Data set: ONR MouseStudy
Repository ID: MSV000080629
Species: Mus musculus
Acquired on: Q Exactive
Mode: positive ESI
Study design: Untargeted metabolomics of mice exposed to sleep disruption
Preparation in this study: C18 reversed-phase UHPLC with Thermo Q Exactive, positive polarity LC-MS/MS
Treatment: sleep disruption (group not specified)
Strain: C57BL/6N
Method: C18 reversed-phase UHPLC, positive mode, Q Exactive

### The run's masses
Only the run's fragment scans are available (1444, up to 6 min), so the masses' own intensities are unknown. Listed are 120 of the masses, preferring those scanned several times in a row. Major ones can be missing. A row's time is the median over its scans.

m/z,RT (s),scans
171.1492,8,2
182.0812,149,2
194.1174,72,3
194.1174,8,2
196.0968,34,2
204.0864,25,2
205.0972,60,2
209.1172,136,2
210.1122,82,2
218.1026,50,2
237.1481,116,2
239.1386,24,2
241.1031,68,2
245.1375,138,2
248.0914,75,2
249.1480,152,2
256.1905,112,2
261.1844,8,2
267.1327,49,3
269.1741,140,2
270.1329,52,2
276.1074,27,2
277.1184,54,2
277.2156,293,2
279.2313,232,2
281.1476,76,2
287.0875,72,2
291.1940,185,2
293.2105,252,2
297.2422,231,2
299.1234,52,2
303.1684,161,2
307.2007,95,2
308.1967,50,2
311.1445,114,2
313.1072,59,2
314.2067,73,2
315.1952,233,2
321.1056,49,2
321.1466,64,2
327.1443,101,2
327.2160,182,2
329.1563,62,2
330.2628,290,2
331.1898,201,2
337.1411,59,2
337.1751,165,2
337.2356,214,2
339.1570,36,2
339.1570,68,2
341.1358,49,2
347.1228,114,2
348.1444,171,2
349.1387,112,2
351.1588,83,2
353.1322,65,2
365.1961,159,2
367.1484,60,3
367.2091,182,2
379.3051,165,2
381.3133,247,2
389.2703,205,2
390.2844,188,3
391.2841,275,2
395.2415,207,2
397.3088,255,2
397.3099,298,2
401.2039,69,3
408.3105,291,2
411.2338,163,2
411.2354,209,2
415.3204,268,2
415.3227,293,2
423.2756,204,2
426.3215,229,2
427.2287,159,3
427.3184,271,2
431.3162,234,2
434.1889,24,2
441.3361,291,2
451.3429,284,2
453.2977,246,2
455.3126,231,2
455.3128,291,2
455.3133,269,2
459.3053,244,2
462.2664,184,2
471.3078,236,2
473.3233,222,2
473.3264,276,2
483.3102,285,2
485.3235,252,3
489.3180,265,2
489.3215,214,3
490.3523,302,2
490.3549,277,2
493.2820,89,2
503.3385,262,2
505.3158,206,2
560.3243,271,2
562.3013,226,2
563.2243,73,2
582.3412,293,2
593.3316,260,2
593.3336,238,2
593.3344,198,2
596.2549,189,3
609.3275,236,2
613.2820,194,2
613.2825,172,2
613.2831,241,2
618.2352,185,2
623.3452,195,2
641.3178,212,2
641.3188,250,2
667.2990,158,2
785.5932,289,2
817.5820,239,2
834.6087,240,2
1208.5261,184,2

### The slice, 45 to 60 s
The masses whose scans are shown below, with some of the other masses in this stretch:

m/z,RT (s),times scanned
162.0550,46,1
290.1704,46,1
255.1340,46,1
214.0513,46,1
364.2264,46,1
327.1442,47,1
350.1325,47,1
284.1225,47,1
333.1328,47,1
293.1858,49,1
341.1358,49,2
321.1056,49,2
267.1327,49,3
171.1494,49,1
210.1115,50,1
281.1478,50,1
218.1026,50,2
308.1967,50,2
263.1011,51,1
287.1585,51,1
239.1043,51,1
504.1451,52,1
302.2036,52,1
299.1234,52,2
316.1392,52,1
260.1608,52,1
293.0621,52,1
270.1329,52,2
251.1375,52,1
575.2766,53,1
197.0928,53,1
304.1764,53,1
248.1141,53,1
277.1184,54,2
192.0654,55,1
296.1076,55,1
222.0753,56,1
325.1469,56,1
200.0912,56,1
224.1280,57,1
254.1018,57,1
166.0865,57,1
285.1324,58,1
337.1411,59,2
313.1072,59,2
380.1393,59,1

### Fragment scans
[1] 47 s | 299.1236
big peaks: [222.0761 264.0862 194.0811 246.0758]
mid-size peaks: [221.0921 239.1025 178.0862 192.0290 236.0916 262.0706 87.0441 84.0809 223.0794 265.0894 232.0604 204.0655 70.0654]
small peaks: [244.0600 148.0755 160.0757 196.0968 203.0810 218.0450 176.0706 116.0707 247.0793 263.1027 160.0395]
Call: Ion formula probably C13H19N2O6+. A better scan would help confirm this. Estimated probability 0.86.
Annotated peaks: 70.0654 C4H8N+; 84.0809 C5H10N+; 87.0441 C4H7O2+; 116.0707 C5H10NO2+; 148.0755 C9H10NO+; 160.0395 C9H6NO2+; 160.0757 C10H10NO+; 176.0706 C10H10NO2+; 178.0862 C10H12NO2+; 194.0811 C10H12NO3+; 196.0968 C10H14NO3+; 203.0810 C11H11N2O2+; 204.0655 C11H10NO3+; 218.0450 C11H8NO4+; 221.0921 C11H13N2O3+ (C2H6O3 lost); 222.0761 C11H12NO4+ (C2H7NO2 lost); 232.0604 C12H10NO4+; 236.0916 C12H14NO4+ (CH5NO2 lost); 239.1025 C11H15N2O4+ (C2H4O2 lost); 246.0758 C13H12NO4+ (2 H2O + NH3 lost); 263.1027 C13H15N2O4+ (2 H2O lost); 264.0862 C13H14NO5+ (H2O + NH3 lost)

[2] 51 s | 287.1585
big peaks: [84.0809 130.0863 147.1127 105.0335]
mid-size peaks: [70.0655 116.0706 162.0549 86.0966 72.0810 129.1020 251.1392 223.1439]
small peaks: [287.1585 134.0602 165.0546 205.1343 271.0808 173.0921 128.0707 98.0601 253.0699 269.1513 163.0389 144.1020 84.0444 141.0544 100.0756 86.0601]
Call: Likely formula C13H22N2O5 ([M+H]+, ion C13H23N2O5+). Estimated probability 0.74. Class: Carboxylic acids and derivatives.
Annotated peaks: 70.0655 C4H8N+; 72.0810 C4H10N+; 84.0444 C4H6NO+; 84.0809 C5H10N+; 86.0601 C4H8NO+; 86.0966 C5H12N+; 98.0601 C5H8NO+; 100.0756 C5H10NO+; 105.0335 C7H5O+; 116.0706 C5H10NO2+; 128.0707 C6H10NO2+; 129.1020 C6H13N2O+; 130.0863 C6H12NO2+; 134.0602 C8H8NO+; 141.0544 C7H9O3+; 144.1020 C7H14NO2+; 147.1127 C6H15N2O2+; 173.0921 C7H13N2O3+; 205.1343 C12H17N2O+; 223.1439 C12H19N2O2+ (CH2O2 + H2O lost); 251.1392 C13H19N2O3+ (2 H2O lost); 269.1513 C13H21N2O4+ (H2O lost); 287.1585 precursor

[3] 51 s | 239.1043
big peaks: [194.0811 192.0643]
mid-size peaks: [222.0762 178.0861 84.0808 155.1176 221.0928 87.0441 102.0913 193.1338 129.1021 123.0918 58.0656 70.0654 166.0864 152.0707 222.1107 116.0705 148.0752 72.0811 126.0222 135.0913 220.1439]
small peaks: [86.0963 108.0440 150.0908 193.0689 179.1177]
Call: Probably not a sample metabolite as such: calcium adduct ion, CaC7H21NO5+. Estimated probability 0.53.

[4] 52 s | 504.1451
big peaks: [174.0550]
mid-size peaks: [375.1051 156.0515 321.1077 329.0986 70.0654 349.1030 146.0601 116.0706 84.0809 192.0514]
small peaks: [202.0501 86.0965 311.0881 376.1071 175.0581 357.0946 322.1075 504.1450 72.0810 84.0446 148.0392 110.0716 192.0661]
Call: Ion formula probably C20H22N7O9+. Estimated probability 0.66.
Annotated peaks: 70.0654 C4H8N+; 72.0810 C4H10N+; 84.0446 C4H6NO+; 84.0809 C5H10N+; 86.0965 C5H12N+; 110.0716 C5H8N3+; 116.0706 C5H10NO2+; 146.0601 C9H8NO+; 148.0392 C8H6NO2+; 174.0550 C10H8NO2+; 192.0661 C10H10NO3+; 202.0501 C11H8NO3+; 375.1051 C15H15N6O6+; 504.1450 precursor

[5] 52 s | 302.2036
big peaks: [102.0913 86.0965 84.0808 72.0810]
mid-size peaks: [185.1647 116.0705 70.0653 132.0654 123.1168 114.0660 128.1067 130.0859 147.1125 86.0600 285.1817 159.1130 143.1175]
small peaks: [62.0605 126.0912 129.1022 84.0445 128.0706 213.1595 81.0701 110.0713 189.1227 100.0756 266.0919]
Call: By mass alone: 86.0965 C5H12N+, 86.0600 C4H8NO+, 84.0808 C5H10N+, 84.0445 C4H6NO+, 81.0701 C6H9+, 72.0810 C4H10N+, 70.0653 C4H8N+, 62.0605 C2H8NO+. Commonly read as 86.0965 (leucine or isoleucine immonium), 84.0808 (lysine or pipecolate immonium), 70.0653 (proline immonium), though other structures fit.

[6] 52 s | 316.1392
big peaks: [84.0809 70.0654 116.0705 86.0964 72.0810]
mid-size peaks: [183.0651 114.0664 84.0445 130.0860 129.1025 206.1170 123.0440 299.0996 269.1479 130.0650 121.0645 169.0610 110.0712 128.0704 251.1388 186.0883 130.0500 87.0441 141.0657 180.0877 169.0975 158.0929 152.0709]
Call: By mass alone: 130.0650 C9H8N+, 130.0500 C5H8NO3+, 116.0705 C5H10NO2+, 87.0441 C4H7O2+, 86.0964 C5H12N+, 84.0809 C5H10N+, 84.0445 C4H6NO+, 72.0810 C4H10N+, 70.0654 C4H8N+. Commonly read as 130.0650 (indole methylene), 86.0964 (leucine or isoleucine immonium), 84.0809 (lysine or pipecolate immonium), though other structures fit.

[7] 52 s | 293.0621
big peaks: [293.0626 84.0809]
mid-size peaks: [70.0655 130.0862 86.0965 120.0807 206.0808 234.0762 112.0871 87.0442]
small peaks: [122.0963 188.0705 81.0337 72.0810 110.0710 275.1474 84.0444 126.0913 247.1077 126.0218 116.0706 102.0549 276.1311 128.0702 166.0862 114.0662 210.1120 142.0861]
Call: By mass alone: 116.0706 C5H10NO2+, 102.0549 C4H8NO2+, 87.0442 C4H7O2+, 86.0965 C5H12N+, 84.0809 C5H10N+, 84.0444 C4H6NO+, 72.0810 C4H10N+, 70.0655 C4H8N+. Commonly read as 86.0965 (leucine or isoleucine immonium), 84.0809 (lysine or pipecolate immonium), 70.0655 (proline immonium), though other structures fit.

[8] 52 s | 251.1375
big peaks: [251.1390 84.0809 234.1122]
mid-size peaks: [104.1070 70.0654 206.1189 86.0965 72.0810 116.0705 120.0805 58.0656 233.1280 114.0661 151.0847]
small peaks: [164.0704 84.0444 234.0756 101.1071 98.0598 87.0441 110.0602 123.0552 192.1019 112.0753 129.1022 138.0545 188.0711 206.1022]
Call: Elutes with scan 2, and together they fit one molecule, C13H22N2O5, as [M+H]+ there and [M+H-2H2O]+ here. From this scan alone: Formula candidates: C13H19N2O3+ 0.88. If right, neutral C13H18N2O3, [M+H]+. Assuming C13H19N2O3+: assigned ions: 234.1122 C13H16NO3+, 233.1280 C13H17N2O2+, 206.1189 C12H16NO2+, 192.1019 C11H14NO2+, 188.0711 C11H10NO2+, 164.0704 C9H10NO2+, 138.0545 C7H8NO2+, 129.1022 C6H13N2O+, 123.0552 C6H7N2O+, 120.0805 C8H10N+, 116.0705 C5H10NO2+, 112.0753 C6H10NO+, 110.0602 C6H8NO+, 104.1070 C5H14NO+, 101.1071 C5H13N2+, 98.0598 C5H8NO+, 87.0441 C4H7O2+, 86.0965 C5H12N+, 84.0809 C5H10N+, 84.0444 C4H6NO+, 72.0810 C4H10N+, 70.0654 C4H8N+, 58.0656 C3H8N+. Precursor loses NH3 to 234.1122, H2O to 233.1280.

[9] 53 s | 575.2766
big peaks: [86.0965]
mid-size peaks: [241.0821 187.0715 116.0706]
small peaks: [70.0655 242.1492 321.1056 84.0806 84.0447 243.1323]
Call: By mass alone: 116.0706 C5H10NO2+, 86.0965 C5H12N+, 84.0806 C5H10N+, 84.0447 C4H6NO+, 70.0655 C4H8N+. Commonly read as 86.0965 (leucine or isoleucine immonium), though other structures fit.

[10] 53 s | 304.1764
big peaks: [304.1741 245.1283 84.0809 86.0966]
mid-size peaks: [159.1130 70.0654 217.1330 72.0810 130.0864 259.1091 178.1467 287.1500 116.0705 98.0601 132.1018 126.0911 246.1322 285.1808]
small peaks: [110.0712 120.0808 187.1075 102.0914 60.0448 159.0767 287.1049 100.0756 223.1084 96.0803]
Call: Likely formula C15H21N5O2 ([M+H]+, ion C15H22N5O2+). Estimated probability 0.83.
Annotated peaks: 60.0448 C2H6NO+; 70.0654 C4H8N+; 72.0810 C4H10N+; 84.0809 C5H10N+; 86.0966 C5H12N+; 96.0803 C6H10N+; 98.0601 C5H8NO+; 100.0756 C5H10NO+; 102.0914 C5H12NO+; 110.0712 C5H8N3+; 116.0705 C5H10NO2+; 120.0808 C8H10N+; 126.0911 C7H12NO+; 130.0864 C6H12NO2+; 132.1018 C6H14NO2+; 159.1130 C7H15N2O2+; 217.1330 C13H17N2O+ (C2H5N3O lost); 245.1283 C14H17N2O2+ (CH5N3 lost); 287.1500 C15H19N4O2+ (NH3 lost); 304.1741 precursor
Ranked candidates for C15H21N5O2 [M+H]+: N=C(N)NCCCC1NC(=O)C(Cc2ccccc2)NC1=O 48%; something else 52%

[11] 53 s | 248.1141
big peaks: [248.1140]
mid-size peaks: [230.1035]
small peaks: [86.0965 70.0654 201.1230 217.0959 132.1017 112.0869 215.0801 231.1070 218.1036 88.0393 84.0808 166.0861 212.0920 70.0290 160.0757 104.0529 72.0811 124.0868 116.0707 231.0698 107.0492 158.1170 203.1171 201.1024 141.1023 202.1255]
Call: Ion formula probably C10H18NO6+. A better scan would help confirm this. Estimated probability 0.69.
Annotated peaks: 70.0290 C3H4NO+; 70.0654 C4H8N+; 72.0811 C4H10N+; 84.0808 C5H10N+; 86.0965 C5H12N+; 88.0393 C3H6NO2+; 107.0492 C7H7O+; 116.0707 C5H10NO2+; 132.1017 C6H14NO2+; 158.1170 C8H16NO2+ (C2H2O4 lost); 166.0861 C9H12NO2+; 212.0920 C10H14NO4+ (2 H2O lost); 218.1036 C9H16NO5+ (CH2O lost); 230.1035 C10H16NO5+ (H2O lost); 248.1140 precursor
Ranked candidates for C10H17NO6 [M+H]+: O=C(O)C1CCCN1C1OCC(O)C(O)C1O 7%; O=C(O)C1CCCN1C1OC(CO)C(O)C1O (in silico) 5%; O=C(OC1C(CO)OC(O)C1O)C1CCCN1 3%; something else 85%

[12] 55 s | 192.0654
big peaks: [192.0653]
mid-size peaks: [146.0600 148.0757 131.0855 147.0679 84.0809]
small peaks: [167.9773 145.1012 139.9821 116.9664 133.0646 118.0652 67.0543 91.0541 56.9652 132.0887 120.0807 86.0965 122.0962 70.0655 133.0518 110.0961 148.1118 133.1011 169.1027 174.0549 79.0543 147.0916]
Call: Likely formula C10H9NO3 ([M+H]+, ion C10H10NO3+).

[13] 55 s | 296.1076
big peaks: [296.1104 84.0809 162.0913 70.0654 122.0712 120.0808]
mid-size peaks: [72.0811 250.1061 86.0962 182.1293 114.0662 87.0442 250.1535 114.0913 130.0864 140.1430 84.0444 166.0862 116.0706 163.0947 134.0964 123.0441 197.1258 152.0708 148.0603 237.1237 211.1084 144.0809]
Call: By mass alone: 144.0809 C10H10N+, 140.1430 C9H18N+, 134.0964 C9H12N+, 120.0808 C8H10N+, 116.0706 C5H10NO2+, 87.0442 C4H7O2+, 86.0962 C5H12N+, 84.0809 C5H10N+, 84.0444 C4H6NO+, 72.0811 C4H10N+, 70.0654 C4H8N+. Commonly read as 120.0808 (phenylalanine immonium), 86.0962 (leucine or isoleucine immonium), 84.0809 (lysine or pipecolate immonium), though other structures fit.

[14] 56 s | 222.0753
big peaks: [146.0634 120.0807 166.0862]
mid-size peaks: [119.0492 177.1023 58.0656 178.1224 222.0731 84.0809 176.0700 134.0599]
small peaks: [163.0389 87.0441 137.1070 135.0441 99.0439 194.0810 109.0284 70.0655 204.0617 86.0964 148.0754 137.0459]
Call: Ion formula C11H12NO4+; adduct and structure open. Estimated probability 0.93.
Annotated peaks: 58.0656 C3H8N+; 70.0655 C4H8N+; 87.0441 C4H7O2+; 99.0439 C5H7O2+; 109.0284 C6H5O2+; 119.0492 C8H7O+; 120.0807 C8H10N+; 134.0599 C8H8NO+ (C3H4O3 lost); 135.0441 C8H7O2+ (C3H5NO2 lost); 148.0754 C9H10NO+ (C2H2O3 lost); 163.0389 C9H7O3+ (C2H5NO lost); 166.0862 C9H12NO2+ (C2O2 lost); 176.0700 C10H10NO2+ (CH2O2 lost); 194.0810 C10H12NO3+ (CO lost)

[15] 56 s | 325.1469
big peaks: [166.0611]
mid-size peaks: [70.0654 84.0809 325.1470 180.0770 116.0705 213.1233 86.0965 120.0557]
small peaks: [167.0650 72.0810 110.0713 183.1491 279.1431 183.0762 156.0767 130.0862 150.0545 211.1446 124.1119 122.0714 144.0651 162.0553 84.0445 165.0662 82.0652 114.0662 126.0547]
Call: By mass alone: 124.1119 C8H14N+, 116.0705 C5H10NO2+, 86.0965 C5H12N+, 84.0809 C5H10N+, 72.0810 C4H10N+, 70.0654 C4H8N+. Commonly read as 84.0809 (lysine or pipecolate immonium), 70.0654 (proline immonium), though other structures fit.

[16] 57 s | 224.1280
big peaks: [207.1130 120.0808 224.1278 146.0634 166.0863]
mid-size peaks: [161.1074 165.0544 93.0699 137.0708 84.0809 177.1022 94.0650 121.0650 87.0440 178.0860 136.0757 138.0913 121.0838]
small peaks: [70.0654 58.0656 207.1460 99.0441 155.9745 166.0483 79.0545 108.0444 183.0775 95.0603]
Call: Ion formula C12H18NO3+; adduct and structure open. A better scan would help confirm this. Estimated probability 0.91.
Annotated peaks: 58.0656 C3H8N+; 70.0654 C4H8N+; 79.0545 C6H7+; 84.0809 C5H10N+; 87.0440 C4H7O2+; 93.0699 C7H9+; 94.0650 C6H8N+; 99.0441 C5H7O2+; 108.0444 C6H6NO+; 120.0808 C8H10N+; 121.0650 C8H9O+; 136.0757 C8H10NO+ (C4H8O2 lost); 138.0913 C8H12NO+ (C4H6O2 lost); 165.0544 C9H9O3+ (C3H9N lost); 166.0863 C9H12NO2+ (C3H6O lost); 178.0860 C10H12NO2+ (C2H6O lost); 224.1278 precursor

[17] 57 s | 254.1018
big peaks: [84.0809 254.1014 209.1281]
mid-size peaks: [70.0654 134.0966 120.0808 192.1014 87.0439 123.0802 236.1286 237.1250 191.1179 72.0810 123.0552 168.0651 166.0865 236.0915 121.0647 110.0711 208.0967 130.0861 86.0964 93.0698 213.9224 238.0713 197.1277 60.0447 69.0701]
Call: Ion formula probably C12H16NO5+. Estimated probability 0.80.
Annotated peaks: 60.0447 C2H6NO+; 69.0701 C5H9+; 70.0654 C4H8N+; 72.0810 C4H10N+; 84.0809 C5H10N+; 86.0964 C5H12N+; 87.0439 C4H7O2+; 93.0698 C7H9+; 120.0808 C8H10N+; 121.0647 C8H9O+; 123.0802 C8H11O+; 130.0861 C6H12NO2+; 134.0966 C9H12N+; 166.0865 C9H12NO2+ (C3H4O3 lost); 168.0651 C8H10NO3+ (C4H6O2 lost); 192.1014 C11H14NO2+ (CH2O3 lost); 208.0967 C11H14NO3+ (CH2O2 lost); 236.0915 C12H14NO4+ (H2O lost); 238.0713 C11H12NO5+ (CH4 lost); 254.1014 precursor

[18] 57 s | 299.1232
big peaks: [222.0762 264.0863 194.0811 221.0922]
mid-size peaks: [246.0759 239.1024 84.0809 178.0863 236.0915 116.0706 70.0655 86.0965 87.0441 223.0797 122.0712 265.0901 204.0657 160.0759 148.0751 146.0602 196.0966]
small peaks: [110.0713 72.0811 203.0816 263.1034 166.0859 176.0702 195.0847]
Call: Ion formula probably C13H19N2O6+. Estimated probability 0.74.
Annotated peaks: 70.0655 C4H8N+; 72.0811 C4H10N+; 84.0809 C5H10N+; 86.0965 C5H12N+; 87.0441 C4H7O2+; 116.0706 C5H10NO2+; 146.0602 C9H8NO+; 148.0751 C9H10NO+; 160.0759 C10H10NO+; 166.0859 C9H12NO2+; 176.0702 C10H10NO2+; 178.0863 C10H12NO2+; 194.0811 C10H12NO3+; 196.0966 C10H14NO3+; 203.0816 C11H11N2O2+; 204.0657 C11H10NO3+; 221.0922 C11H13N2O3+ (C2H6O3 lost); 222.0762 C11H12NO4+ (C2H7NO2 lost); 236.0915 C12H14NO4+ (CH5NO2 lost); 239.1024 C11H15N2O4+ (C2H4O2 lost); 246.0759 C13H12NO4+ (2 H2O + NH3 lost); 263.1034 C13H15N2O4+ (2 H2O lost); 264.0863 C13H14NO5+ (H2O + NH3 lost)
Ranked candidates for C13H15NO6 [M+NH4]+: O=C(O)CCc1cc(O)c2n(c1=O)C(C(=O)O)CCC2 16%; something else 84%

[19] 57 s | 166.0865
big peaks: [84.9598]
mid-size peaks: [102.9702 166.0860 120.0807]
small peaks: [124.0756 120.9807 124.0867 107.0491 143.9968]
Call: Ion formula C9H12NO2+; adduct and structure open. May be an in-source fragment. Much of the strong signal is not assigned to this ion.

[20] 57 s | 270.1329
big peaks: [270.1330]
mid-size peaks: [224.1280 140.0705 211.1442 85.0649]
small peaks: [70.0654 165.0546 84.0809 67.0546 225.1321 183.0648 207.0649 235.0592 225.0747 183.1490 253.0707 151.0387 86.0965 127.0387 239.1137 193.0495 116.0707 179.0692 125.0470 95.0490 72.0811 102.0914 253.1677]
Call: Ion formula probably C11H21NNaO5+. Another ion of the same compound would help confirm this. Estimated probability 0.58.
Annotated peaks: 67.0546 C5H7+; 70.0654 C4H8N+; 72.0811 C4H10N+; 84.0809 C5H10N+; 85.0649 C5H9O+; 86.0965 C5H12N+; 95.0490 C6H7O+; 102.0914 C5H12NO+; 116.0707 C5H10NO2+; 127.0387 C6H7O3+; 140.0705 C7H10NO2+; 151.0387 C8H7O3+; 165.0546 C9H9O3+; 183.0648 C9H11O4+; 225.0747 C9H14NaO5+ (C2H7N lost); 270.1330 precursor

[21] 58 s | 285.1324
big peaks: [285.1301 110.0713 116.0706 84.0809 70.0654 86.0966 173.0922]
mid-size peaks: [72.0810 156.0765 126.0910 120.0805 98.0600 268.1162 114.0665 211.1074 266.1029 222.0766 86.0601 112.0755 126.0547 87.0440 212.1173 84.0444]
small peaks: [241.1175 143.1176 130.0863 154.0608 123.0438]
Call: By mass alone: 120.0805 C8H10N+, 116.0706 C5H10NO2+, 87.0440 C4H7O2+, 86.0966 C5H12N+, 86.0601 C4H8NO+, 84.0809 C5H10N+, 84.0444 C4H6NO+, 72.0810 C4H10N+, 70.0654 C4H8N+. Commonly read as 120.0805 (phenylalanine immonium), 86.0966 (leucine or isoleucine immonium), 84.0809 (lysine or pipecolate immonium), though other structures fit.

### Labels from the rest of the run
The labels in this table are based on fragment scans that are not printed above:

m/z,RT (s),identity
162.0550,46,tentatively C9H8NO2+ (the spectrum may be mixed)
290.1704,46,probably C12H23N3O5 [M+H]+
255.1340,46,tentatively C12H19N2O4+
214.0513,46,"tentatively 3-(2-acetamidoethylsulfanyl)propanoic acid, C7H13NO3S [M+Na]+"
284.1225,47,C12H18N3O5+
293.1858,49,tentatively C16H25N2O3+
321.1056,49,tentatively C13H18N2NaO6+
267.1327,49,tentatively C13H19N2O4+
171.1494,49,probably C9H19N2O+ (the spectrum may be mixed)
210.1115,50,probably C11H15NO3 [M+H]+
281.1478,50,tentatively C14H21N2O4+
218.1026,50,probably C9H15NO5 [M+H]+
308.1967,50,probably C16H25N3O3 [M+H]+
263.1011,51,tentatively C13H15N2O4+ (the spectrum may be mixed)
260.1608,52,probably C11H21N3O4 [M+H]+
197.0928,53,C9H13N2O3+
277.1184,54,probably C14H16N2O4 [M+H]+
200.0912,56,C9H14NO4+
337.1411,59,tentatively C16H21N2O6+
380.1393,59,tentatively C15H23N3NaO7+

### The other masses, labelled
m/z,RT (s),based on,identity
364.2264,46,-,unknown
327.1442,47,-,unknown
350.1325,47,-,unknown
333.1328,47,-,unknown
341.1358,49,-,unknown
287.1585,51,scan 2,probably C13H22N2O5 [M+H]+
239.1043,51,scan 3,probably a calcium adduct ion
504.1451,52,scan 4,tentatively C20H22N7O9+
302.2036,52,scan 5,unknown
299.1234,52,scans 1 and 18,tentatively C13H19N2O6+
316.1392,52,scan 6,unknown
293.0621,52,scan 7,unknown
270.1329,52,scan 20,tentatively C11H21NNaO5+
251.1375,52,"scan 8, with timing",probably [M+H-2H2O]+ of the molecule that gives 287.1585 (C13H22N2O5)
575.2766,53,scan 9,unknown
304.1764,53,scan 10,probably C15H21N5O2 [M+H]+
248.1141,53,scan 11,tentatively C10H18NO6+
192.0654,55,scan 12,probably C10H9NO3 [M+H]+
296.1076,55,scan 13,unknown
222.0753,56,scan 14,C11H12NO4+
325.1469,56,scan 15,unknown
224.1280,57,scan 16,probably C12H18NO3+
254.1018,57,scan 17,tentatively C12H16NO5+
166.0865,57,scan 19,probably C9H12NO2+ (the spectrum may be mixed)
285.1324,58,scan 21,unknown
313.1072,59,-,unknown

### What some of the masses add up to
- At 51 s, 2 masses probably come from one molecule, C13H22N2O5: 287.1585 [M+H]+ and 251.1375 [M+H-2H2O]+.